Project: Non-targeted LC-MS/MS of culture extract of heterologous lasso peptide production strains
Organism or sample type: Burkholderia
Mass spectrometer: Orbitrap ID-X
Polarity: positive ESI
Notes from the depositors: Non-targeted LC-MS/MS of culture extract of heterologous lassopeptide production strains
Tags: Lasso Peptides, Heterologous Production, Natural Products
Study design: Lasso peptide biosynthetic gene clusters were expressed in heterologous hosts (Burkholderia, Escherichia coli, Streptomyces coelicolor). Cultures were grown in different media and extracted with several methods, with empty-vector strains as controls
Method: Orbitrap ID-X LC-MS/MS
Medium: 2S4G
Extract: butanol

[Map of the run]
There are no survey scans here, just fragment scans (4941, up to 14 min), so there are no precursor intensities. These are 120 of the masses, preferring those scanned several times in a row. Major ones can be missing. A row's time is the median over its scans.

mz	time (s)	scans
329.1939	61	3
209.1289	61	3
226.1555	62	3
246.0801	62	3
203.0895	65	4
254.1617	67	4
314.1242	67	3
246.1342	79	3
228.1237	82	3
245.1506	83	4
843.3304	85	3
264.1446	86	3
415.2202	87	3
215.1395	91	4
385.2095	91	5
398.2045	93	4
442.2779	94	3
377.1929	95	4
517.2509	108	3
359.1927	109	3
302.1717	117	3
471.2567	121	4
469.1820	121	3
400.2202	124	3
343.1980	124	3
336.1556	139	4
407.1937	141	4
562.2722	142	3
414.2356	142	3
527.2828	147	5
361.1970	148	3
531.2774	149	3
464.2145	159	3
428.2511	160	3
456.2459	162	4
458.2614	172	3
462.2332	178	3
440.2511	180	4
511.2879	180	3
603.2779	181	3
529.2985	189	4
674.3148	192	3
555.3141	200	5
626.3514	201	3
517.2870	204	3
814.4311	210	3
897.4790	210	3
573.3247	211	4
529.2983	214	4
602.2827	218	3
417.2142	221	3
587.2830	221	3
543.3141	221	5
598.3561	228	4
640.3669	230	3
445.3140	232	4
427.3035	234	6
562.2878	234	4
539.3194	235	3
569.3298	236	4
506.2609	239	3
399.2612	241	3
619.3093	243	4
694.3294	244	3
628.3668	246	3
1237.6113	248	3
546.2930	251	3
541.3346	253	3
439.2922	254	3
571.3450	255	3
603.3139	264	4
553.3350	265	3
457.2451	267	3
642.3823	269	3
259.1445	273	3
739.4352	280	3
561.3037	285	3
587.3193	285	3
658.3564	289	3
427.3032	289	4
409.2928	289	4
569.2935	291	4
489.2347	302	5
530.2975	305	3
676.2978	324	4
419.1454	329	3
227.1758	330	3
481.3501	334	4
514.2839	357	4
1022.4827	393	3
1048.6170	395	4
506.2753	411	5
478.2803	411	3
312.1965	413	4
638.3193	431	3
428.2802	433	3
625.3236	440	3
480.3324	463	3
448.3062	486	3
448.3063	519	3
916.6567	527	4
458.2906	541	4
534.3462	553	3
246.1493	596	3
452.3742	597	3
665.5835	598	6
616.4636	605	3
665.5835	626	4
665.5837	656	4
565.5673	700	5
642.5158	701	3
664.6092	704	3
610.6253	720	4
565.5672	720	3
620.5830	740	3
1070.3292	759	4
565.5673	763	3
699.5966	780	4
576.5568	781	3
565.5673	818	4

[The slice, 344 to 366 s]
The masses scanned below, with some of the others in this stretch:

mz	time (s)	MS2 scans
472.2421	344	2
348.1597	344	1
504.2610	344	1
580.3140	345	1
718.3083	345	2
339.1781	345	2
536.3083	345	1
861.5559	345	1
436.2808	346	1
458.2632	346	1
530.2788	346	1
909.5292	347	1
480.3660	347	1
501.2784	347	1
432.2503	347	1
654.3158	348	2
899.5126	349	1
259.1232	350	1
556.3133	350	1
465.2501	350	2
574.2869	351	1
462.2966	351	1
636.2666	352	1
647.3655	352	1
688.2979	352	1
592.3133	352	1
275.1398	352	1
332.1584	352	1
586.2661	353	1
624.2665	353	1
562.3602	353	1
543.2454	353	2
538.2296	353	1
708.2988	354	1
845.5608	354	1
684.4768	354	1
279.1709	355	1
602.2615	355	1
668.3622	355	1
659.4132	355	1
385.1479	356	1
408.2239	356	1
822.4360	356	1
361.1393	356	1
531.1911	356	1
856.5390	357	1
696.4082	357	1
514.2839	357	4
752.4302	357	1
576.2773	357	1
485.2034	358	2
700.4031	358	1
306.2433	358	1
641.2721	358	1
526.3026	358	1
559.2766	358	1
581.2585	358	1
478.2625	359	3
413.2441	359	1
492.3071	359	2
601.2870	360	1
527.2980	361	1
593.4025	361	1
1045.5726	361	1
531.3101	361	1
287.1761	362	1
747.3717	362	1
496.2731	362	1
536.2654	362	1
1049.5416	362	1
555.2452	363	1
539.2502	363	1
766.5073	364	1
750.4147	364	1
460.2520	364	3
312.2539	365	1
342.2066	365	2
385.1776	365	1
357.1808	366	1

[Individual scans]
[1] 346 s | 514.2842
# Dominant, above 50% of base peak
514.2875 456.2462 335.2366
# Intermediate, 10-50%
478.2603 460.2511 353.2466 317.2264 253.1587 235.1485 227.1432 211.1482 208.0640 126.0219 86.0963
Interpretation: Precursor loses 3 H2O to 460.2511. By mass alone: 86.0963 C5H12N+.

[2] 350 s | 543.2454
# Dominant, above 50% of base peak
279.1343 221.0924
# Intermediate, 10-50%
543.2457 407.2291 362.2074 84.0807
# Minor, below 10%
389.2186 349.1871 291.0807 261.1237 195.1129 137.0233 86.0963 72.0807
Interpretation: C27H35N4O8+; most likely C27H34N4O8 as [M+H]+. No structure assigned. Estimated probability 0.82.
Assigned peaks: 72.0807 C4H10N+; 84.0807 C5H10N+; 86.0963 C5H12N+; 137.0233 C7H5O3+; 195.1129 C10H15N2O2+; 221.0924 C11H13N2O3+; 261.1237 C14H17N2O3+; 279.1343 C14H19N2O4+; 362.2074 C19H28N3O4+; 407.2291 C20H31N4O5+; 543.2457 C27H35N4O8+ precursor

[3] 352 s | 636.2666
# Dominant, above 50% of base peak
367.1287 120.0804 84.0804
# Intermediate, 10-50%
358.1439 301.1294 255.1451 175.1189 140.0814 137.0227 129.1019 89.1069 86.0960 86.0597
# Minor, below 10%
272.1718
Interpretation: Ion C31H33F3N9O3+; neutral C31H32F3N9O3, RDBE 19; structure open.
Assigned peaks: 84.0804 C5H10N+; 86.0597 C4H8NO+; 86.0960 C5H12N+; 89.1069 C4H13N2+; 120.0804 C8H10N+; 129.1019 C6H13N2O+; 137.0227 C7H5O3+; 140.0814 C6H10N3O+; 175.1189 C6H15N4O2+; 255.1451 C11H19N4O3+; 272.1718 C11H22N5O3+; 301.1294 C15H17N4O3+

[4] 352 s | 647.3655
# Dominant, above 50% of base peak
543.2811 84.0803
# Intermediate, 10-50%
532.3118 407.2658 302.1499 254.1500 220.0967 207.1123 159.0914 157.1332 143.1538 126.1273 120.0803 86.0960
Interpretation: By mass alone: 159.0914 C10H11N2+, 143.1538 C8H19N2+, 126.1273 C8H16N+, 120.0803 C8H10N+, 86.0960 C5H12N+, 84.0803 C5H10N+.

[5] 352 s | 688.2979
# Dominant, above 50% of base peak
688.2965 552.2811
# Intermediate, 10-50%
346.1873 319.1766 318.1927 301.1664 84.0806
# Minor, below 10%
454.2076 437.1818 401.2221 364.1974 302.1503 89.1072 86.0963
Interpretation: By mass alone: 86.0963 C5H12N+, 84.0806 C5H10N+.

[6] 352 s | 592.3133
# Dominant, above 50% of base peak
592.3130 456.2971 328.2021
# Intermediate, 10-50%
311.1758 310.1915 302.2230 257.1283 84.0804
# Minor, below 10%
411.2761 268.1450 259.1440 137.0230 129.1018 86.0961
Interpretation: By mass alone: 86.0961 C5H12N+, 84.0804 C5H10N+.

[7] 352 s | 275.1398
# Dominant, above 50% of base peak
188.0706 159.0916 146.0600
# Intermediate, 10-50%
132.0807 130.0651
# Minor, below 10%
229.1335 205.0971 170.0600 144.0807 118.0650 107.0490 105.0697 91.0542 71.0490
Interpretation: C15H19N2O3+; most likely C15H18N2O3 as [M+H]+. No structure assigned. Estimated probability 0.97. Likely class: Carboxylic acids and derivatives.
Structure candidates for C15H18N2O3 [M+H]+, most likely first: 0.07 C4:0 N-Acyl Tryptophan, CCCC(=O)NC(Cc1c[nH]c2ccccc12)C(=O)O (in silico); 0.05 3-(1H-indol-3-yl)-2-(2-methylpropanamido)propanoic acid, CC(C)C(=O)NC(Cc1c[nH]c2ccccc12)C(=O)O; 0.88 none of these
Assigned peaks: 71.0490 C4H7O+; 118.0650 C8H8N+; 130.0651 C9H8N+; 132.0807 C9H10N+; 144.0807 C10H10N+; 146.0600 C9H8NO+; 159.0916 C10H11N2+; 170.0600 C11H8NO+; 188.0706 C11H10NO2+ loss of C4H9NO; 205.0971 C11H13N2O2+ loss of C4H6O; 229.1335 C14H17N2O+ loss of CH2O2

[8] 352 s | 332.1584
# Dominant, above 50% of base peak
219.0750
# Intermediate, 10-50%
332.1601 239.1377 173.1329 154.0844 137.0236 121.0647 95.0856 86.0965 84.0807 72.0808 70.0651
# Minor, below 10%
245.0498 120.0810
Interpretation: C15H23N3NaO4+; most likely C15H23N3O4 as [M+Na]+. No structure assigned. Estimated probability 0.96. Likely class: Carboxylic acids and derivatives.
Assigned peaks: 70.0651 C4H8N+; 72.0808 C4H10N+; 84.0807 C5H10N+; 86.0965 C5H12N+; 95.0856 C7H11+; 120.0810 C8H10N+; 121.0647 C8H9O+; 137.0236 C7H5O3+; 154.0844 C6H13NNaO2+; 173.1329 C13H17+; 219.0750 C9H12N2NaO3+; 239.1377 C10H20N2NaO3+ loss of C5H3NO; 332.1601 C15H23N3NaO4+ precursor

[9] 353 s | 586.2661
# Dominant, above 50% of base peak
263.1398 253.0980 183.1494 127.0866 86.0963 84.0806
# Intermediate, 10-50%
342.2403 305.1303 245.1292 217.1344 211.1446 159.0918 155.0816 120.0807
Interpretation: Best ion formula, uncertain: C32H36N5O6+. This scan alone may not settle the call. Estimated probability 0.70.
Assigned peaks: 84.0806 C5H10N+; 86.0963 C5H12N+; 120.0807 C8H10N+; 127.0866 C6H11N2O+; 155.0816 C7H11N2O2+; 159.0918 C10H11N2+; 183.1494 C10H19N2O+; 211.1446 C11H19N2O2+; 217.1344 C13H17N2O+; 245.1292 C14H17N2O2+; 253.0980 C15H13N2O2+; 263.1398 C14H19N2O3+

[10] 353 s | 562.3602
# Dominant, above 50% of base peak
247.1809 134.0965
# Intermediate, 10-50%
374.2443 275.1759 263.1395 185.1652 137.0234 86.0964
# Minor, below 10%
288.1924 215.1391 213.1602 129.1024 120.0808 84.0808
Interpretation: C29H48N5O6+; most likely C29H47N5O6 as [M+H]+. No structure assigned. Estimated probability 0.97.
Assigned peaks: 84.0808 C5H10N+; 86.0964 C5H12N+; 120.0808 C8H10N+; 129.1024 C6H13N2O+; 134.0965 C9H12N+; 137.0234 C7H5O3+; 185.1652 C10H21N2O+; 213.1602 C11H21N2O2+; 215.1391 C10H19N2O3+; 247.1809 C15H23N2O+; 263.1395 C14H19N2O3+; 275.1759 C16H23N2O2+; 288.1924 C13H26N3O4+; 374.2443 C21H32N3O3+

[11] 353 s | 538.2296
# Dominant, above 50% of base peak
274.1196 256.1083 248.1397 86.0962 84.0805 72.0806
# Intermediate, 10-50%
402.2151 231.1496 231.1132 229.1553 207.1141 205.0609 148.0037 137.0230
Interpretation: By mass alone: 86.0962 C5H12N+, 84.0805 C5H10N+, 72.0806 C4H10N+.

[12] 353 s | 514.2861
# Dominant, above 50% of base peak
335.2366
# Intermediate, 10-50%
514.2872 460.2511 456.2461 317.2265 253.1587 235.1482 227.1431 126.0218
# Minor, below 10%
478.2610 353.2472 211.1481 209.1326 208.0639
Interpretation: [M+H]+ of C26H43NO7S; best candidate, uncertain: 7-oxo-taurodeoxycholate, CC(CCC(=O)NCCS(=O)(=O)O)C1CCC2C3C(=O)CC4CC(O)CCC4(C)C3CC(O)C12C. Estimated probability 0.53. Likely class: Steroids and steroid derivatives.
Structure candidates for C26H43NO7S [M+H]+, most likely first: 0.53 7-oxo-taurodeoxycholate, CC(CCC(=O)NCCS(=O)(=O)O)C1CCC2C3C(=O)CC4CC(O)CCC4(C)C3CC(O)C12C; 0.47 none of these
Assigned peaks: 126.0218 C2H8NO3S+; 208.0639 C7H14NO4S+; 209.1326 C16H17+; 211.1481 C16H19+; 227.1431 C16H19O+; 235.1482 C18H19+; 253.1587 C18H21O+; 317.2265 C24H29+; 335.2366 C24H31O+; 353.2472 C24H33O2+; 460.2511 C26H38NO4S+ loss of 3 H2O; 478.2610 C26H40NO5S+ loss of 2 H2O; 514.2872 C26H44NO7S+ precursor

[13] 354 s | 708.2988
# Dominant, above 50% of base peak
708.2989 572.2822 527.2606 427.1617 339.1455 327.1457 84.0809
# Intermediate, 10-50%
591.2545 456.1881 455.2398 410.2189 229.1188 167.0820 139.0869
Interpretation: By mass alone: 167.0820 C8H11N2O2+, 139.0869 C7H11N2O+, 84.0809 C5H10N+. Candidate ion formulas, none certain: C33H46N3O14+, score 0.19.

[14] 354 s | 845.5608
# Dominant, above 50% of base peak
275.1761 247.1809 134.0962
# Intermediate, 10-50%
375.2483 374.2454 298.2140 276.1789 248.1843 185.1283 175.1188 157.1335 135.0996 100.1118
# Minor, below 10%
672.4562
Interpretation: By mass alone: 157.1335 C8H17N2O+, 134.0962 C9H12N+, 100.1118 C6H14N+.

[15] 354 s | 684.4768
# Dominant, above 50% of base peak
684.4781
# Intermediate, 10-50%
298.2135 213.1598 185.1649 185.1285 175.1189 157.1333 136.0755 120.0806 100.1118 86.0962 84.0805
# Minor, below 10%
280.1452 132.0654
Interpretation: By mass alone: 157.1333 C8H17N2O+, 136.0755 C8H10NO+, 132.0654 C5H10NO3+, 120.0806 C8H10N+, 100.1118 C6H14N+, 86.0962 C5H12N+, 84.0805 C5H10N+.

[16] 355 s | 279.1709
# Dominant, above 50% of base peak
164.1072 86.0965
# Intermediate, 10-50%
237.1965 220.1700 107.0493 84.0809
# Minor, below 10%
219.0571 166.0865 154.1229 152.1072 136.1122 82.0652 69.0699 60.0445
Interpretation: C15H23N2O3+; most likely C15H22N2O3 as [M+H]+. No structure assigned. Estimated probability 0.76.
Structure candidates for C15H22N2O3 [M+H]+, most likely first: 0.13 H-Leu-Phe-OH, CC(C)CC(N)C(=O)NC(Cc1ccccc1)C(=O)O; 0.04 tolycaine, CCN(CC)CC(=O)Nc1c(C)cccc1C(=O)OC; 0.83 none of these
Assigned peaks: 84.0809 C5H10N+; 86.0965 C5H12N+; 107.0493 C7H7O+; 152.1072 C9H14NO+; 164.1072 C10H14NO+; 166.0865 C9H12NO2+; 220.1700 C14H22NO+ loss of CHNO2

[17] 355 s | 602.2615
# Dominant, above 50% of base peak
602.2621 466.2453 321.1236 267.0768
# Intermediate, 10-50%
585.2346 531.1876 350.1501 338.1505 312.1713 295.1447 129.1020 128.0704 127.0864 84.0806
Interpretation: C32H36N5O7+; most likely C32H35N5O7 as [M+H]+. No structure assigned. Estimated probability 0.89.
Assigned peaks: 84.0806 C5H10N+; 127.0864 C6H11N2O+; 128.0704 C6H10NO2+; 129.1020 C6H13N2O+; 267.0768 C15H11N2O3+; 295.1447 C18H19N2O2+; 312.1713 C18H22N3O2+; 321.1236 C19H17N2O3+; 338.1505 C19H20N3O3+; 350.1501 C20H20N3O3+; 466.2453 C25H32N5O4+; 531.1876 C28H27N4O7+ loss of C4H9N; 585.2346 C32H33N4O7+ loss of NH3; 602.2621 C32H36N5O7+ precursor

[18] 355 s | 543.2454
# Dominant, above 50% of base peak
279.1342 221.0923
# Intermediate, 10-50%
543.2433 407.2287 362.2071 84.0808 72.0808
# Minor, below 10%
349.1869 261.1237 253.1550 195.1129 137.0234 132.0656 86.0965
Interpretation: C27H35N4O8+; most likely C27H34N4O8 as [M+H]+. No structure assigned. Estimated probability 0.82.
Assigned peaks: 72.0808 C4H10N+; 84.0808 C5H10N+; 86.0965 C5H12N+; 132.0656 C5H10NO3+; 137.0234 C7H5O3+; 195.1129 C10H15N2O2+; 221.0923 C11H13N2O3+; 253.1550 C13H21N2O3+; 261.1237 C14H17N2O3+; 279.1342 C14H19N2O4+; 362.2071 C19H28N3O4+; 407.2287 C20H31N4O5+; 543.2433 C27H35N4O8+ precursor

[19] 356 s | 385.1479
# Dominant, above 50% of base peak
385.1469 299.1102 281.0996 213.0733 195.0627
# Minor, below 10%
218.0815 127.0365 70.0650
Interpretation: [M+Na]+ of C16H26O9, probably CC(O)CC(=O)OC(C)CC(=O)OC(C)CC(=O)OC(C)CC(=O)O. Estimated probability 0.78. Likely class: Carboxylic acids and derivatives.
Structure candidates for C16H26O9 [M+Na]+, most likely first: 0.78 CC(O)CC(=O)OC(C)CC(=O)OC(C)CC(=O)OC(C)CC(=O)O; 0.22 none of these
Assigned peaks: 127.0365 C4H8NaO3+; 195.0627 C8H12NaO4+; 213.0733 C8H14NaO5+; 281.0996 C12H18NaO6+; 299.1102 C12H20NaO7+ loss of C4H6O2; 385.1469 C16H26NaO9+ precursor

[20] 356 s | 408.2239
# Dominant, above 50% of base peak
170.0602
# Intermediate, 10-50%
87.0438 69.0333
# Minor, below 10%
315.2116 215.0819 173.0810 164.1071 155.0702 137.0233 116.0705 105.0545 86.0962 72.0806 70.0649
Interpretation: Ion formula C18H34NO9+; adduct and structure open. Estimated probability 0.93. Likely class: Carboxylic acids and derivatives. This scan alone may not settle the call.
Assigned peaks: 69.0333 C4H5O+; 87.0438 C4H7O2+; 137.0233 C7H5O3+; 155.0702 C8H11O3+; 164.1071 C10H14NO+; 170.0602 C11H8NO+

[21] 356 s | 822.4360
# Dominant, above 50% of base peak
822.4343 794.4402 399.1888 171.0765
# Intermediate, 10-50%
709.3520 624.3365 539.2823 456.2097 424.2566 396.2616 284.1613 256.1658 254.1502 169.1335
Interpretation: Precursor loses CO to 794.4402. By mass alone: 171.0765 C7H11N2O3+, 169.1335 C9H17N2O+.

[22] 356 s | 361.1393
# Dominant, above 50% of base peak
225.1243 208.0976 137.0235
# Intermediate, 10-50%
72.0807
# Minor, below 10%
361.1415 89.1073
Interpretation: Best ion formula, uncertain: C18H21N2O6+. This scan alone may not settle the call. Estimated probability 0.72.
Assigned peaks: 72.0807 C4H10N+; 89.1073 C4H13N2+; 137.0235 C7H5O3+; 208.0976 C11H14NO3+; 225.1243 C11H17N2O3+; 361.1415 C18H21N2O6+ precursor

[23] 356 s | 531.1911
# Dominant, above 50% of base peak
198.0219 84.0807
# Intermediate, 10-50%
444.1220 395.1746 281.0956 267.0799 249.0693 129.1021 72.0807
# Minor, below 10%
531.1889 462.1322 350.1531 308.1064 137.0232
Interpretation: By mass alone: 129.1021 C6H13N2O+, 84.0807 C5H10N+, 72.0807 C4H10N+. Candidate ion formulas, none certain: C25H31N4O7S+, score 0.24.

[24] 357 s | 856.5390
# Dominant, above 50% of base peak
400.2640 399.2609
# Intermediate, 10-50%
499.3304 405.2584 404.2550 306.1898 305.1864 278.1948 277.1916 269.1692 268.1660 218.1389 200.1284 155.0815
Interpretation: By mass alone: 155.0815 C7H11N2O2+.

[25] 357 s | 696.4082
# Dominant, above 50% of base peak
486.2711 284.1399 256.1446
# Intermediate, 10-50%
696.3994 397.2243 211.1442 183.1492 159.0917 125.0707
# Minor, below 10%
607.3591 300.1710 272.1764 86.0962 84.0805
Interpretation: By mass alone: 159.0917 C10H11N2+, 125.0707 C6H9N2O+, 86.0962 C5H12N+, 84.0805 C5H10N+. Candidate ion formulas, none certain: C35H58N3O11+, score 0.09.

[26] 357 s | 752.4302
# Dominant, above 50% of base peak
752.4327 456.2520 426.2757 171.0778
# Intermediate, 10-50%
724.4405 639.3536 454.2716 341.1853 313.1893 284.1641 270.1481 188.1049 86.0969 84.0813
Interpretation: By mass alone: 86.0969 C5H12N+, 84.0813 C5H10N+.

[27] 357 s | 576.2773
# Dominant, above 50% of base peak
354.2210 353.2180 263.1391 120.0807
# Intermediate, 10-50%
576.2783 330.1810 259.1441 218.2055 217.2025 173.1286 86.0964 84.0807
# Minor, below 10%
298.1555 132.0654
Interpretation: C28H43NNaO10+; most likely C28H43NO10 as [M+Na]+. No structure assigned. This scan alone may not settle the call. Estimated probability 0.91.
Assigned peaks: 84.0807 C5H10N+; 86.0964 C5H12N+; 120.0807 C8H10N+; 132.0654 C5H10NO3+; 330.1810 C18H27NaO4+•; 353.2180 C16H33O8+; 354.2210 C26H28N+; 576.2783 C28H43NNaO10+ precursor

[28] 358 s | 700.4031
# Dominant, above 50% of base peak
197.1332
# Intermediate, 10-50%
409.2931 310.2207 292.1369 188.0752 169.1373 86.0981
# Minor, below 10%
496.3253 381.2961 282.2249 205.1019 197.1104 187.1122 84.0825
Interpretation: Best ion formula, uncertain: C35H54N7O8+. Estimated probability 0.83.
Assigned peaks: 187.1122 C13H15O+; 197.1332 C15H17+; 205.1019 C16H13+; 282.2249 C9H28N7O3+; 292.1369 C8H18N7O5+; 310.2207 C10H28N7O4+; 409.2931 C20H37N6O3+; 496.3253 C23H42N7O5+

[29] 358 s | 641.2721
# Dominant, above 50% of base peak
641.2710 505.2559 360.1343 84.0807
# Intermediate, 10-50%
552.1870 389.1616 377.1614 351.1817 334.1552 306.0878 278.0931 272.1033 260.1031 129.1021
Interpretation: By mass alone: 129.1021 C6H13N2O+, 84.0807 C5H10N+. Candidate ion formulas, none certain: C34H37N6O7+, score 0.27.

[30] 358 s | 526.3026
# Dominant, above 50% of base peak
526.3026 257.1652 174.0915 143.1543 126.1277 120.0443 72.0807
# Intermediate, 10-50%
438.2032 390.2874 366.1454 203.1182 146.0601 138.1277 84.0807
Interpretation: By mass alone: 143.1543 C8H19N2+, 138.1277 C9H16N+, 126.1277 C8H16N+, 84.0807 C5H10N+, 72.0807 C4H10N+. Candidate ion formulas, none certain: C28H40N5O5+, score 0.21.

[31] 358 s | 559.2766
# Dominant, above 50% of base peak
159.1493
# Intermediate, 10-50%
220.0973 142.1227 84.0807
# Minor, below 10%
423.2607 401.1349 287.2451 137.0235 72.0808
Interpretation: Best ion formula, uncertain: C28H39N4O8+. Another ion of the same compound would help confirm this. Estimated probability 0.69.
Assigned peaks: 72.0808 C4H10N+; 84.0807 C5H10N+; 142.1227 C8H16NO+; 159.1493 C8H19N2O+; 220.0973 C12H14NO3+; 401.1349 C20H21N2O7+; 423.2607 C21H35N4O5+

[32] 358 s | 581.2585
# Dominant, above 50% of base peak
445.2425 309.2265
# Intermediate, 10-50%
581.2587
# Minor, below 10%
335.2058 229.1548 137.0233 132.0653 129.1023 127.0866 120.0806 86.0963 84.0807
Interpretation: By mass alone: 86.0963 C5H12N+, 84.0807 C5H10N+.

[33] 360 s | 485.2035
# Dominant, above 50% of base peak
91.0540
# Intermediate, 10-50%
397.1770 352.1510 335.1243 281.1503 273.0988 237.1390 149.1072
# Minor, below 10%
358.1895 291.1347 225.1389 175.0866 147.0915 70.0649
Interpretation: C24H29N4O7+; most likely C24H28N4O7 as [M+H]+. No structure assigned. Estimated probability 0.93.
Assigned peaks: 70.0649 C4H8N+; 91.0540 C7H7+; 147.0915 C9H11N2+; 149.1072 C9H13N2+; 175.0866 C10H11N2O+; 225.1389 C15H17N2+; 237.1390 C16H17N2+; 273.0988 C13H13N4O3+; 281.1503 C14H21N2O4+; 291.1347 C15H19N2O4+; 335.1243 C16H19N2O6+; 352.1510 C16H22N3O6+; 397.1770 C22H25N2O5+ loss of C2H4N2O2

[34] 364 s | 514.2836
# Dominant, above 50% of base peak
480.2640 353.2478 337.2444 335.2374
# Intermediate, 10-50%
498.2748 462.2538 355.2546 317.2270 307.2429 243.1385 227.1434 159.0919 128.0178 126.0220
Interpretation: C26H44NO7S+; most likely C26H43NO7S as [M+H]+. No structure assigned. Estimated probability 0.93. Likely class: Steroids and steroid derivatives.
Structure candidates for C26H43NO7S [M+H]+, most likely first: 0.21 7-oxo-taurodeoxycholate, CC(CCC(=O)NCCS(=O)(=O)O)C1CCC2C3C(=O)CC4CC(O)CCC4(C)C3CC(O)C12C; 0.79 none of these
Assigned peaks: 126.0220 C2H8NO3S+; 227.1434 C16H19O+; 243.1385 C16H19O2+; 307.2429 C23H31+; 317.2270 C24H29+; 335.2374 C24H31O+; 337.2444 C20H35NOS+•; 353.2478 C24H33O2+; 462.2538 C22H40NO7S+ loss of C4H4

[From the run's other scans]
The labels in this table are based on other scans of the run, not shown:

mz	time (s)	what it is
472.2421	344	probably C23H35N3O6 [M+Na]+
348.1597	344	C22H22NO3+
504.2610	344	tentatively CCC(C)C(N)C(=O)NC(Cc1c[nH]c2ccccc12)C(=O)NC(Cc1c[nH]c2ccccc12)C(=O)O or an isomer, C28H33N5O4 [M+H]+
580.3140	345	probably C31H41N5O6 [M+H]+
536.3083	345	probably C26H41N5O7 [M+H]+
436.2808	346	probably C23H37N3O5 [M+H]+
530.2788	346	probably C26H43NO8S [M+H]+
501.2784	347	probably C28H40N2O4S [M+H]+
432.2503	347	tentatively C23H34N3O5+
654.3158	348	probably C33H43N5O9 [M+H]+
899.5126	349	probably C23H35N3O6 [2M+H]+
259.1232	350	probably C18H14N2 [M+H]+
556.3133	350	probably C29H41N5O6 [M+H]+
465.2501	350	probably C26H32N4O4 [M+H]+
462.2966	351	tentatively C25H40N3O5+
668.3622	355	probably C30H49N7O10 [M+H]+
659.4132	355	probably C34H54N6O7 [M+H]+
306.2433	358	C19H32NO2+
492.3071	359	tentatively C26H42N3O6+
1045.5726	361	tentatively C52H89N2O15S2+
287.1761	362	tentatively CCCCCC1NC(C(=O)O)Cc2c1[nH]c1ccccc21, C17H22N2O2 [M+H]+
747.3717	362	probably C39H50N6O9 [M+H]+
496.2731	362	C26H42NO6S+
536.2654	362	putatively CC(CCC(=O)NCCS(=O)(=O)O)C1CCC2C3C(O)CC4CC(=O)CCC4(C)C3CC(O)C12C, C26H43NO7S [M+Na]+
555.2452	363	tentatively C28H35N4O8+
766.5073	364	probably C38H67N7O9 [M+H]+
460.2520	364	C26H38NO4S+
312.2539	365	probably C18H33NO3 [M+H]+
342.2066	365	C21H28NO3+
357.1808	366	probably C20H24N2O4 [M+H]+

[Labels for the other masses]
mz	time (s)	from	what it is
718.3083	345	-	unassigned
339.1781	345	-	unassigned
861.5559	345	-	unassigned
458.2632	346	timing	probably [M+Na]+ of the molecule that gives 436.2808 (C23H37N3O5)
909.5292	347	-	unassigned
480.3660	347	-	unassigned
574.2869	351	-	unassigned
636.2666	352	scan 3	C31H33F3N9O3+
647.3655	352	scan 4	unassigned
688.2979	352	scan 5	unassigned
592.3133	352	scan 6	unassigned
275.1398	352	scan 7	probably C15H18N2O3 [M+H]+
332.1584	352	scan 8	probably C15H23N3O4 [M+Na]+
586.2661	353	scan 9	tentatively C32H36N5O6+
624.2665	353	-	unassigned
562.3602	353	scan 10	probably C29H47N5O6 [M+H]+
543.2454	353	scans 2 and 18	probably C27H34N4O8 [M+H]+
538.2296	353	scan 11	unassigned
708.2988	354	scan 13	unassigned
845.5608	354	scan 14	unassigned
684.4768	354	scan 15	unassigned
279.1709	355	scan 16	probably C15H22N2O3 [M+H]+
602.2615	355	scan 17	probably C32H35N5O7 [M+H]+
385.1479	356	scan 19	likely CC(O)CC(=O)OC(C)CC(=O)OC(C)CC(=O)OC(C)CC(=O)O, C16H26O9 [M+Na]+
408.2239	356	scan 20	probably C18H34NO9+
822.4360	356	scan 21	unassigned
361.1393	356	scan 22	tentatively C18H21N2O6+
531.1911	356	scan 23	unassigned
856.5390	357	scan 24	unassigned
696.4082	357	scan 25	unassigned
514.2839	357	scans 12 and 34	tentatively 7-oxo-taurodeoxycholate, C26H43NO7S [M+H]+
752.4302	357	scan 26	unassigned
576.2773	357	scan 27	probably C28H43NO10 [M+Na]+
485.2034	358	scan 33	probably C24H28N4O7 [M+H]+
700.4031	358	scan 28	tentatively C35H54N7O8+
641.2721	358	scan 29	unassigned
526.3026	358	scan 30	unassigned
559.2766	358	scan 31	tentatively C28H39N4O8+
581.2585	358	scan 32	unassigned
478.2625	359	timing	probably [M+H-2H2O]+ of the molecule that gives 514.2839 (tentatively 7-oxo-taurodeoxycholate)
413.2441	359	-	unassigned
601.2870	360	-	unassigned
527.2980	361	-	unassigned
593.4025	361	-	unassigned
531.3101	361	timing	probably [M+NH4]+ of the molecule that gives 536.2654 (C26H43NO7S)
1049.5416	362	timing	probably [2M+Na]+ of the molecule that gives 536.2654 (C26H43NO7S)
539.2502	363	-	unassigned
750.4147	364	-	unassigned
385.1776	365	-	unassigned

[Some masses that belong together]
- At 346 s, 2 masses probably come from one molecule, C23H37N3O5: 436.2808 [M+H]+ and 458.2632 [M+Na]+.
- At 357 s, 2 masses probably come from one molecule, tentatively 7-oxo-taurodeoxycholate (C26H43NO7S): 514.2839 [M+H]+ and 478.2625 [M+H-2H2O]+.
- At 362 s, 3 masses probably come from one molecule, putatively CC(CCC(=O)NCCS(=O)(=O)O)C1CCC2C3C(O)CC4CC(=O)CCC4(C)C3CC(O)C12C (C26H43NO7S): 536.2654 [M+Na]+, 531.3101 [M+NH4]+ and 1049.5416 [2M+Na]+.